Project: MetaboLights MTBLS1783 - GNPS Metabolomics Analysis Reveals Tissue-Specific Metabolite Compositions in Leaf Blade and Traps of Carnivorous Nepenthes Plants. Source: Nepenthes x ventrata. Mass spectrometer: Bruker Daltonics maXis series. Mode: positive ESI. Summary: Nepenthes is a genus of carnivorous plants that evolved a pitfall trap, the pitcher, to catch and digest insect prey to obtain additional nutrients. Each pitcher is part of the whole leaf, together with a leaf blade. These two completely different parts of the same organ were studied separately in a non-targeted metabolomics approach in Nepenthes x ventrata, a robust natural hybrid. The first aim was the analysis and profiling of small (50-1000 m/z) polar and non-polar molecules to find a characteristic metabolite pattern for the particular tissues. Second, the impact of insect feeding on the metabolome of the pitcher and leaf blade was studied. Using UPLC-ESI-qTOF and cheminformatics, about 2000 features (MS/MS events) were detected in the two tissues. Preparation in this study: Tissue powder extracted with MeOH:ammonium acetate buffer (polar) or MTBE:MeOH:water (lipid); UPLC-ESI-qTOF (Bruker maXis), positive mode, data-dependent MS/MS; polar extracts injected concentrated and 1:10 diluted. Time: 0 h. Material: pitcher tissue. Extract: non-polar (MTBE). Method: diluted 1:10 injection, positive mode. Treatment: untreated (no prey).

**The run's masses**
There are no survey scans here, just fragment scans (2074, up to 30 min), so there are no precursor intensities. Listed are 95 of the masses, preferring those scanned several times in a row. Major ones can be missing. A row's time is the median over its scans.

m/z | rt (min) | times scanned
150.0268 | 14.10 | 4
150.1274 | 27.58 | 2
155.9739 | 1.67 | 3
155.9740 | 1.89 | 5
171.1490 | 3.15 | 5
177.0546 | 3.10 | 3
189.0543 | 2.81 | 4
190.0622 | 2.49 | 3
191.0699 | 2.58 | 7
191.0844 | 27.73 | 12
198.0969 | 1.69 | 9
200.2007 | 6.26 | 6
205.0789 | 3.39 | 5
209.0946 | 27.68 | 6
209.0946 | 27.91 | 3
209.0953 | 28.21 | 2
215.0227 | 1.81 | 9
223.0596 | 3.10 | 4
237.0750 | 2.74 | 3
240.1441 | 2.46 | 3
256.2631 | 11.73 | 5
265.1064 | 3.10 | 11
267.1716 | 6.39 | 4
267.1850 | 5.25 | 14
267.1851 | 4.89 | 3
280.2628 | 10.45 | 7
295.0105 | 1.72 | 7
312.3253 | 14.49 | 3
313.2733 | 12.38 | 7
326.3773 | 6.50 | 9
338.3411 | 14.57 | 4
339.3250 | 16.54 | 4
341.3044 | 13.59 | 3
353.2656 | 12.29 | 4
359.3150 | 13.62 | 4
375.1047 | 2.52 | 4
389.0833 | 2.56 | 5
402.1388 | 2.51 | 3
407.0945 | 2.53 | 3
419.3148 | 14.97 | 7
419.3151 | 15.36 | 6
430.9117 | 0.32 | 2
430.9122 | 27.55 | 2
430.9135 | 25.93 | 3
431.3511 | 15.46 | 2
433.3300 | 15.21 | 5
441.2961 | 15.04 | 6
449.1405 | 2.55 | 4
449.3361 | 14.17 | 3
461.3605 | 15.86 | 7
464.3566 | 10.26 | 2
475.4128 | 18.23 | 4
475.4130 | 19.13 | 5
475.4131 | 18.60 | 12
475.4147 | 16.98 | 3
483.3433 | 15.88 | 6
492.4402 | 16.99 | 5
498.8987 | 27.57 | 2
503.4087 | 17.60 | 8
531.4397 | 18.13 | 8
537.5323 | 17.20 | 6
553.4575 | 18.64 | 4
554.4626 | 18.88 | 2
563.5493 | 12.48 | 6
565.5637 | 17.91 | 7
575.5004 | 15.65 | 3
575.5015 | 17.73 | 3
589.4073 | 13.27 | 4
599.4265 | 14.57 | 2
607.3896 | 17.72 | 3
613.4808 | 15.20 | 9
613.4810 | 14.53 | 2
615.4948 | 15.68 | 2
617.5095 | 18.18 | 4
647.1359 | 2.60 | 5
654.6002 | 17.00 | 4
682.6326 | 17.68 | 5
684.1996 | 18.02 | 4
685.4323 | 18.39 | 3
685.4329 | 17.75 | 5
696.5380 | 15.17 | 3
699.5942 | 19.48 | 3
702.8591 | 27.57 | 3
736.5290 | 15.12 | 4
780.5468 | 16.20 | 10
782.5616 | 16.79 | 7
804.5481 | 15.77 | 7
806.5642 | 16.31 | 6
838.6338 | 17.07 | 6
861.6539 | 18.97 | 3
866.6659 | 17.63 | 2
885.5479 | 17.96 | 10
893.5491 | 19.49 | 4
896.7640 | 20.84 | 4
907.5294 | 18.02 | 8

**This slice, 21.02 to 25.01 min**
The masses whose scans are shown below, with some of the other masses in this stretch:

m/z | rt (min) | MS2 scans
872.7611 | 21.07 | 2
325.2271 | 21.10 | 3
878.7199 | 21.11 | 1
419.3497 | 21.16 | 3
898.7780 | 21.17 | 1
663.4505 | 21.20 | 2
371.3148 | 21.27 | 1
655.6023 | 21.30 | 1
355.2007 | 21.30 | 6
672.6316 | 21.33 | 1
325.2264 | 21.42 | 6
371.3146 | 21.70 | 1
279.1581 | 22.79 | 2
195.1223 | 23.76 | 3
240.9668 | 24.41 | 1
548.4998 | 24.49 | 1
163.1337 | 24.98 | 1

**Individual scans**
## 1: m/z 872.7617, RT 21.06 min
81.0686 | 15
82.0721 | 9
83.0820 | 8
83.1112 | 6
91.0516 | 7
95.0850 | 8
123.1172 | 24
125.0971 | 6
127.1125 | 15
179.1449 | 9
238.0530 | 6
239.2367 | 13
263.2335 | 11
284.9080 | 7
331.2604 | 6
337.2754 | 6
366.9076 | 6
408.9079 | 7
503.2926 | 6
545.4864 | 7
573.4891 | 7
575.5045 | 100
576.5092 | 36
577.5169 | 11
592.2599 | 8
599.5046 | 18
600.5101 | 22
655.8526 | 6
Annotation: Best ion formula, uncertain: C55H100NO6+.

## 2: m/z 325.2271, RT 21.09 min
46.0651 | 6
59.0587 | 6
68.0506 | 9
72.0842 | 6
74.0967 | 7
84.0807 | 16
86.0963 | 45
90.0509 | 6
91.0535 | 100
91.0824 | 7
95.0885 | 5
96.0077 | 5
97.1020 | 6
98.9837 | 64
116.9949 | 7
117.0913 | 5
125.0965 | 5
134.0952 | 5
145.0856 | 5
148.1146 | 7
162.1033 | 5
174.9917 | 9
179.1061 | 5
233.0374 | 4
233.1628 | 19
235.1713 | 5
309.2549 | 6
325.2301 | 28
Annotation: [M]+ of C21H29N2O, probably Denatonium, CC[N+](CC)(CC(=O)Nc1c(C)cccc1C)Cc1ccccc1. A better scan would help confirm this.
Peaks: 325.2301 precursor; 134.0952 C9H12N+; 125.0965 C8H13O+; 91.0535 C7H7+ benzyl/tropylium; 86.0963 C5H12N+; 84.0807 C5H10N+; 74.0967 C4H12N+; 46.0651 C2H8N+
Chance of each structure for C21H29N2O [M]+: Denatonium, CC[N+](CC)(CC(=O)Nc1c(C)cccc1C)Cc1ccccc1: 0.84; something else: 0.16

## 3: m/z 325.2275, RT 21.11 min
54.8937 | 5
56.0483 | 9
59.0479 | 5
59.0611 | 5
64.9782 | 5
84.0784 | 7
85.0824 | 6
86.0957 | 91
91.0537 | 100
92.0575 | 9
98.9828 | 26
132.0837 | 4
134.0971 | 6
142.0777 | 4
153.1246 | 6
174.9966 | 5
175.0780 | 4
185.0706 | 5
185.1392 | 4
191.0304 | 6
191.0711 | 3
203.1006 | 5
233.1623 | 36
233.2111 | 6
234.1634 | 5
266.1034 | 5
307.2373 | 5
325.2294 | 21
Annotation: [M]+ of C21H29N2O, probably Denatonium, CC[N+](CC)(CC(=O)Nc1c(C)cccc1C)Cc1ccccc1. Class: Carboxylic acids and derivatives. A better scan would help confirm this.
Peaks: 325.2294 precursor; 185.0706 C11H9N2O+; 134.0971 C9H12N+; 91.0537 C7H7+ benzyl/tropylium; 86.0957 C5H12N+; 59.0611 C2H7N2+
Chance of each structure for C21H29N2O [M]+: Denatonium, CC[N+](CC)(CC(=O)Nc1c(C)cccc1C)Cc1ccccc1: 0.84; something else: 0.16

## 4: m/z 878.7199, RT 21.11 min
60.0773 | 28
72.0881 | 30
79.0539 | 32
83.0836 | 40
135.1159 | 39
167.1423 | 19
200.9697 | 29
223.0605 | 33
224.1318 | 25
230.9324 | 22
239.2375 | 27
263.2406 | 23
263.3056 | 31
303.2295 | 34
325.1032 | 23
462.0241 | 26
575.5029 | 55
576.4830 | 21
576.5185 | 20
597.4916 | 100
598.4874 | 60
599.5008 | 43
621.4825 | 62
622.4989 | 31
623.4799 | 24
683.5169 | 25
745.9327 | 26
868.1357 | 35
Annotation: Best ion formula, uncertain: C56H96NO6+.

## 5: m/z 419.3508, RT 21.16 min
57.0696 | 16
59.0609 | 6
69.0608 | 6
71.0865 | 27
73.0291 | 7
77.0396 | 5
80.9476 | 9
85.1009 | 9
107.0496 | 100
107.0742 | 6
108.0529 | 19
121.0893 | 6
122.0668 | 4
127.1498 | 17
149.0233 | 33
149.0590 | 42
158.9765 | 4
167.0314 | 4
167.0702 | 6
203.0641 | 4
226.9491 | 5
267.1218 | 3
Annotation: C27H47O3+; most likely C27H46O3 as [M+H]+. No structure assigned. A better scan would help confirm this.
Peaks: 167.0702 C9H11O3+; 149.0590 C9H9O2+; 107.0496 C7H7O+; 85.1009 C6H13+; 73.0291 C3H5O2+; 57.0696 C4H9+
Chance of each structure for C27H46O3 [M+H]+: octadecyl 3-(4-hydroxyphenyl)propanoate, CCCCCCCCCCCCCCCCCCOC(=O)CCc1ccc(O)cc1: 0.30; 3-(4-octadecoxyphenyl)propanoic acid, CCCCCCCCCCCCCCCCCCOc1ccc(CCC(=O)O)cc1: 0.03; something else: 0.67

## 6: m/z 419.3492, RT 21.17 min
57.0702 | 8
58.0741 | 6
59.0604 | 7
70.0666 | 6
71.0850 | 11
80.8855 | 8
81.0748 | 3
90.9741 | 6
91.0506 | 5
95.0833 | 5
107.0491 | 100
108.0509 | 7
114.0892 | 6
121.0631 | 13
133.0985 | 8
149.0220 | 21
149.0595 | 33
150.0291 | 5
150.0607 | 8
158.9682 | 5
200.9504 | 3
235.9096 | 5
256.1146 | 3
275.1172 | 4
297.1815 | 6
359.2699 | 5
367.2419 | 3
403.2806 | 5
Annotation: C27H47O3+; most likely C27H46O3 as [M+H]+. No structure assigned. A better scan would help confirm this.
Peaks: 149.0595 C9H9O2+; 107.0491 C7H7O+; 71.0850 C5H11+; 57.0702 C4H9+
Chance of each structure for C27H46O3 [M+H]+: octadecyl 3-(4-hydroxyphenyl)propanoate, CCCCCCCCCCCCCCCCCCOC(=O)CCc1ccc(O)cc1: 0.26; something else: 0.74

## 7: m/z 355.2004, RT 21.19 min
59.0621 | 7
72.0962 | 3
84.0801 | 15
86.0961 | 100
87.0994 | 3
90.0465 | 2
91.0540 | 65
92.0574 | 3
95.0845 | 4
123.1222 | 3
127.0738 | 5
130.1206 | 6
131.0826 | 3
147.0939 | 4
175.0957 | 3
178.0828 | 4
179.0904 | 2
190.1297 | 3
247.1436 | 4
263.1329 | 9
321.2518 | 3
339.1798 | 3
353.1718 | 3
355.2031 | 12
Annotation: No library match. No confident formula. Fragments with one fitting formula: 91.0540 C7H7+, 86.0961 C5H12N+, 84.0801 C5H10N+. Often a marker: 91.0540 (benzyl or tropylium), 86.0961 (leucine or isoleucine immonium); isomers are possible.

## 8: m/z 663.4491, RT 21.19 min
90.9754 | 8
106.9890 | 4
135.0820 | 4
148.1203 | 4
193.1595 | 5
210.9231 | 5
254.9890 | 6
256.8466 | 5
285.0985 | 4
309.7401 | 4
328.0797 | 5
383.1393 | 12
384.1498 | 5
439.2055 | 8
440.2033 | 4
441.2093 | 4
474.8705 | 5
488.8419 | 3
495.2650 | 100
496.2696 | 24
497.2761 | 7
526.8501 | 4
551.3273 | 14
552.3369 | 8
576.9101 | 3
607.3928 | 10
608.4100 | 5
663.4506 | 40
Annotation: [M+H]+ of C42H63O4P, probably Tris(2,4-di-tert-butylphenyl)phosphate, CC(C)(C)c1ccc(OP(=O)(Oc2ccc(C(C)(C)C)cc2C(C)(C)C)Oc2ccc(C(C)(C)C)cc2C(C)(C)C)c(C(C)(C)C)c1. Class: Organic phosphoric acids and derivatives.
Peaks: 663.4506 precursor; 607.3928 C38H56O4P+; 551.3273 C34H48O4P+; 495.2650 C30H40O4P+; 383.1393 C22H24O4P+; 106.9890 C2H4O3P+
Chance of each structure for C42H63O4P [M+H]+: Tris(2,4-di-tert-butylphenyl)phosphate, CC(C)(C)c1ccc(OP(=O)(Oc2ccc(C(C)(C)C)cc2C(C)(C)C)Oc2ccc(C(C)(C)C)cc2C(C)(C)C)c(C(C)(C)C)c1: 0.80; something else: 0.20

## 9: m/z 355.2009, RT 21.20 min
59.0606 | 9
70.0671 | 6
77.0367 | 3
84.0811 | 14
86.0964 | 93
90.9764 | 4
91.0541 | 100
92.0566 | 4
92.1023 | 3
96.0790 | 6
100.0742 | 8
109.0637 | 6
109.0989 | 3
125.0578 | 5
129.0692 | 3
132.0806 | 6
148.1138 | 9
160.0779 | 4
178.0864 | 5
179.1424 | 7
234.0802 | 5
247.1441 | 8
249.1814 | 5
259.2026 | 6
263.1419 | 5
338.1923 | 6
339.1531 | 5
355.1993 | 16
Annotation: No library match. No confident formula. Fragments with one fitting formula: 132.0806 C9H10N+, 91.0541 C7H7+, 86.0964 C5H12N+, 84.0811 C5H10N+, 59.0606 C2H7N2+. Often a marker: 91.0541 (benzyl or tropylium), 86.0964 (leucine or isoleucine immonium); isomers are possible.

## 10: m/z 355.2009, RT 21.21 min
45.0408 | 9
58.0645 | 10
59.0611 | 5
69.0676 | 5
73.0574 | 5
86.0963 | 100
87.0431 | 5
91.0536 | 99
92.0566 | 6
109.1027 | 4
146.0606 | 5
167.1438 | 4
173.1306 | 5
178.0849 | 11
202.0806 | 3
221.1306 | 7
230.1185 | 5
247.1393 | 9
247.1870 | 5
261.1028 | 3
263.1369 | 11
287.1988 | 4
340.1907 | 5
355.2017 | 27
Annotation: The ion is C21H27N2O3+. A better scan would help confirm this.
Peaks: 355.2017 precursor; 178.0849 C10H12NO2+; 146.0606 C9H8NO+; 91.0536 C7H7+; 87.0431 C4H7O2+; 86.0963 C5H12N+; 59.0611 C2H7N2+; 58.0645 C3H8N+

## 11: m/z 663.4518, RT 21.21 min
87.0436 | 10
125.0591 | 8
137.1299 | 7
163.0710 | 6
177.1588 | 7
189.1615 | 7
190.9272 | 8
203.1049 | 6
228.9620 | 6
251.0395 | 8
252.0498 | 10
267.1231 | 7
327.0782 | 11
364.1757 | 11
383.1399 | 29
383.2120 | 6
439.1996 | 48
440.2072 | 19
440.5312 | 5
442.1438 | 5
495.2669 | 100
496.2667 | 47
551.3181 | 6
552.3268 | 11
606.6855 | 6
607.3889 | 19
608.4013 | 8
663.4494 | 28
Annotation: [M+H]+ of C42H63O4P, probably Tris(2,4-di-tert-butylphenyl)phosphate, CC(C)(C)c1ccc(OP(=O)(Oc2ccc(C(C)(C)C)cc2C(C)(C)C)Oc2ccc(C(C)(C)C)cc2C(C)(C)C)c(C(C)(C)C)c1. Class: Organic phosphoric acids and derivatives. A better scan would help confirm this.
Peaks: 663.4494 precursor; 607.3889 C38H56O4P+; 495.2669 C30H40O4P+; 383.1399 C22H24O4P+
Chance of each structure for C42H63O4P [M+H]+: Tris(2,4-di-tert-butylphenyl)phosphate, CC(C)(C)c1ccc(OP(=O)(Oc2ccc(C(C)(C)C)cc2C(C)(C)C)Oc2ccc(C(C)(C)C)cc2C(C)(C)C)c(C(C)(C)C)c1: 0.77; tris(3,5-ditert-butylphenyl) phosphate, CC(C)(C)c1cc(OP(=O)(Oc2cc(C(C)(C)C)cc(C(C)(C)C)c2)Oc2cc(C(C)(C)C)cc(C(C)(C)C)c2)cc(C(C)(C)C)c1: 0.03; something else: 0.20

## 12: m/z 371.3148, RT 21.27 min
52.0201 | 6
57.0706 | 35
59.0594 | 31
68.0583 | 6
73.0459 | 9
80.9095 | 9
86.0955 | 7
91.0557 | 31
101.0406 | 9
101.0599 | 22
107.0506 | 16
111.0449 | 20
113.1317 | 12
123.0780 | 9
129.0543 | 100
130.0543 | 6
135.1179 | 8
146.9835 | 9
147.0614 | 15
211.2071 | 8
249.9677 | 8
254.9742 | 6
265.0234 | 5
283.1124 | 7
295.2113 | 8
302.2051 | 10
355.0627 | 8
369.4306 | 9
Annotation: The ion is C22H43O4+.
Peaks: 129.0543 C6H9O3+; 113.1317 C8H17+; 101.0599 C5H9O2+; 57.0706 C4H9+

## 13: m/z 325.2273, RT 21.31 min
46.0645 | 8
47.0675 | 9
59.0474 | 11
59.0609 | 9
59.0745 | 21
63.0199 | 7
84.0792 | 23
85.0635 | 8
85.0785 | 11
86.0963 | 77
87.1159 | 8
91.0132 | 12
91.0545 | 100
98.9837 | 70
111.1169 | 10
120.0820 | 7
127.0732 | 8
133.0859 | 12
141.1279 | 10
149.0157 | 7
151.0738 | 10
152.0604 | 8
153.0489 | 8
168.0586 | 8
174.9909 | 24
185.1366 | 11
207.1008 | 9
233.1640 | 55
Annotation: [M]+ of C21H29N2O, probably Denatonium, CC[N+](CC)(CC(=O)Nc1c(C)cccc1C)Cc1ccccc1. Class: Carboxylic acids and derivatives.
Peaks: 233.1640 C14H21N2O+; 141.1279 C9H17O+; 111.1169 C8H15+; 91.0545 C7H7+ benzyl/tropylium; 87.1159 C6H15+; 86.0963 C5H12N+; 59.0609 C2H7N2+; 46.0645 C2H8N+
Chance of each structure for C21H29N2O [M]+: Denatonium, CC[N+](CC)(CC(=O)Nc1c(C)cccc1C)Cc1ccccc1: 0.85; something else: 0.15

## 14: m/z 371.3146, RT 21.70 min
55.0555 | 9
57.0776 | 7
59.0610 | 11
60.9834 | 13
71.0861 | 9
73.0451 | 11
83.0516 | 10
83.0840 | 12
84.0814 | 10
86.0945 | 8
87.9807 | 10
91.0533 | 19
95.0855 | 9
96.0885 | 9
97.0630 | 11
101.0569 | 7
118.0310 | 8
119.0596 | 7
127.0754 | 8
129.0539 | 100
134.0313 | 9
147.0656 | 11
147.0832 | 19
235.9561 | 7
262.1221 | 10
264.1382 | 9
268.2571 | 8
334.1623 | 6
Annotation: The ion is C22H43O4+.
Peaks: 147.0656 C6H11O4+; 129.0539 C6H9O3+; 127.0754 C7H11O2+; 95.0855 C7H11+; 91.0533 C7H7+; 71.0861 C5H11+

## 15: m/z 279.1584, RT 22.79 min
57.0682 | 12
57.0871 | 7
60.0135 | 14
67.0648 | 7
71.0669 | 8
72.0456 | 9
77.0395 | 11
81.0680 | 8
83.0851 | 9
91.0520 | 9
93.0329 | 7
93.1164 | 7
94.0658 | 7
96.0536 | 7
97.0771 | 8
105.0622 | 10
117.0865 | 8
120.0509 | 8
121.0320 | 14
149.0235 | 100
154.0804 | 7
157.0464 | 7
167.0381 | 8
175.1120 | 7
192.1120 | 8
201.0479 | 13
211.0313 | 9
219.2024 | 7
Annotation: The ion is C16H23O4+. Class: Benzene and substituted derivatives.
Peaks: 175.1120 C12H15O+; 149.0235 C8H5O3+; 93.0329 C6H5O+; 83.0851 C6H11+
Chance of each structure for C16H22O4 [M+H]+: Diisobutyl phthalate, CC(C)COC(=O)c1ccccc1C(=O)OCC(C)C: 0.09; Octyl hydrogen phthalate, CCCCCCCCOC(=O)c1ccccc1C(=O)O: 0.06; Dibutyl phthalate, CCCCOC(=O)c1ccccc1C(=O)OCCCC: 0.04; something else: 0.81

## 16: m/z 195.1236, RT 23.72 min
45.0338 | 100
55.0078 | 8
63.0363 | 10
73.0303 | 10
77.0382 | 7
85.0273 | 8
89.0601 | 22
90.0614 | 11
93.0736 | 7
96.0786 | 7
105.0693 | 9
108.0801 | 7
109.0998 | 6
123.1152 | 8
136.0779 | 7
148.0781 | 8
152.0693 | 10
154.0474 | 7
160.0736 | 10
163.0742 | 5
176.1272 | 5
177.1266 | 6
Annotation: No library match. No confident formula. Fragments with one fitting formula: 108.0801 C7H10N+, 89.0601 C4H9O2+, 45.0338 C2H5O+. Often a marker: 89.0601 (polyethylene glycol unit); isomers are possible.

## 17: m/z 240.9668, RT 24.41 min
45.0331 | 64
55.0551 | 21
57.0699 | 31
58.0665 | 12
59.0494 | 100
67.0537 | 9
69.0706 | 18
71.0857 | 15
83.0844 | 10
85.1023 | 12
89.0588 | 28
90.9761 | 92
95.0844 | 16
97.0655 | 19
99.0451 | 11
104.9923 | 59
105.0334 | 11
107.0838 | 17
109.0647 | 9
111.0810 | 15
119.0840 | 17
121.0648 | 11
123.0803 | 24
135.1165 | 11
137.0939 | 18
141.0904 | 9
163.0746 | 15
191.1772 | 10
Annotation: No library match. No confident formula.

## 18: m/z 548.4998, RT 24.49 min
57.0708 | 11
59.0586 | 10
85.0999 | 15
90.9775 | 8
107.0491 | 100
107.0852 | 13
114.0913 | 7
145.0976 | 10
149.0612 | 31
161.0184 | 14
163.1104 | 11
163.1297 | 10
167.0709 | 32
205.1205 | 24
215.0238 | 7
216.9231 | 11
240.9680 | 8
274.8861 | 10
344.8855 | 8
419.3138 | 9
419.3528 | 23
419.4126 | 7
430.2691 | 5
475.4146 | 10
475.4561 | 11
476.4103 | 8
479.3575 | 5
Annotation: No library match. No confident formula. Fragments with one fitting formula: 114.0913 C6H12NO+, 107.0852 C8H11+, 107.0491 C7H7O+.

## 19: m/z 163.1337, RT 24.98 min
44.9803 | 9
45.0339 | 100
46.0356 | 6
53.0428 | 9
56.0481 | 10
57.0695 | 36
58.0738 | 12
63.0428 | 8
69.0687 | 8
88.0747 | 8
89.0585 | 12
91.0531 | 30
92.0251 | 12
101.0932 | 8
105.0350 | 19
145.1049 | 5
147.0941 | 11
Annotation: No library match. No confident formula. Fragments with one fitting formula: 57.0695 C4H9+, 45.0339 C2H5O+.

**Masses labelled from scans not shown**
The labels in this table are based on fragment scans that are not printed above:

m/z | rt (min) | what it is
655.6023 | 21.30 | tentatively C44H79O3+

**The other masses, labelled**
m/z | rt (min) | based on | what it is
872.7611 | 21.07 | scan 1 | perhaps an isotope peak of C55H100NO6+
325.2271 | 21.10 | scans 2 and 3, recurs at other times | likely Denatonium, C21H29N2O [M]+, usually a lab contaminant (perhaps background, or a peak's tail)
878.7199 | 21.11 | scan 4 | tentatively C56H96NO6+
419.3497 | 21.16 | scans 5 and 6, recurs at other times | probably C27H46O3 [M+H]+ (perhaps background, or a peak's tail)
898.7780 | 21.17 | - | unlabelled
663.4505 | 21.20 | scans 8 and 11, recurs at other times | likely Tris(2,4-di-tert-butylphenyl)phosphate, C42H63O4P [M+H]+, usually a lab contaminant (perhaps background, or a peak's tail)
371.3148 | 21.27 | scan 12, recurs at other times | C22H43O4+ (perhaps background, or a peak's tail)
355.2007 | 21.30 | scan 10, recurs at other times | probably C21H27N2O3+ (perhaps background, or a peak's tail)
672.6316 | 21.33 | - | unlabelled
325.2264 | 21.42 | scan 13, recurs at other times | likely Denatonium, C21H29N2O [M]+, usually a lab contaminant (perhaps background, or a peak's tail)
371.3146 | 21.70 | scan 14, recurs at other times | C22H43O4+ (perhaps background, or a peak's tail)
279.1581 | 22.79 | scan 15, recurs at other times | C16H23O4+ (perhaps background, or a peak's tail)
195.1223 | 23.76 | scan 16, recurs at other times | unlabelled (perhaps background, or a peak's tail)
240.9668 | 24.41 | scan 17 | unlabelled
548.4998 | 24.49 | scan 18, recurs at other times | unlabelled (perhaps background, or a peak's tail)
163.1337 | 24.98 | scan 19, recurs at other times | unlabelled (perhaps background, or a peak's tail)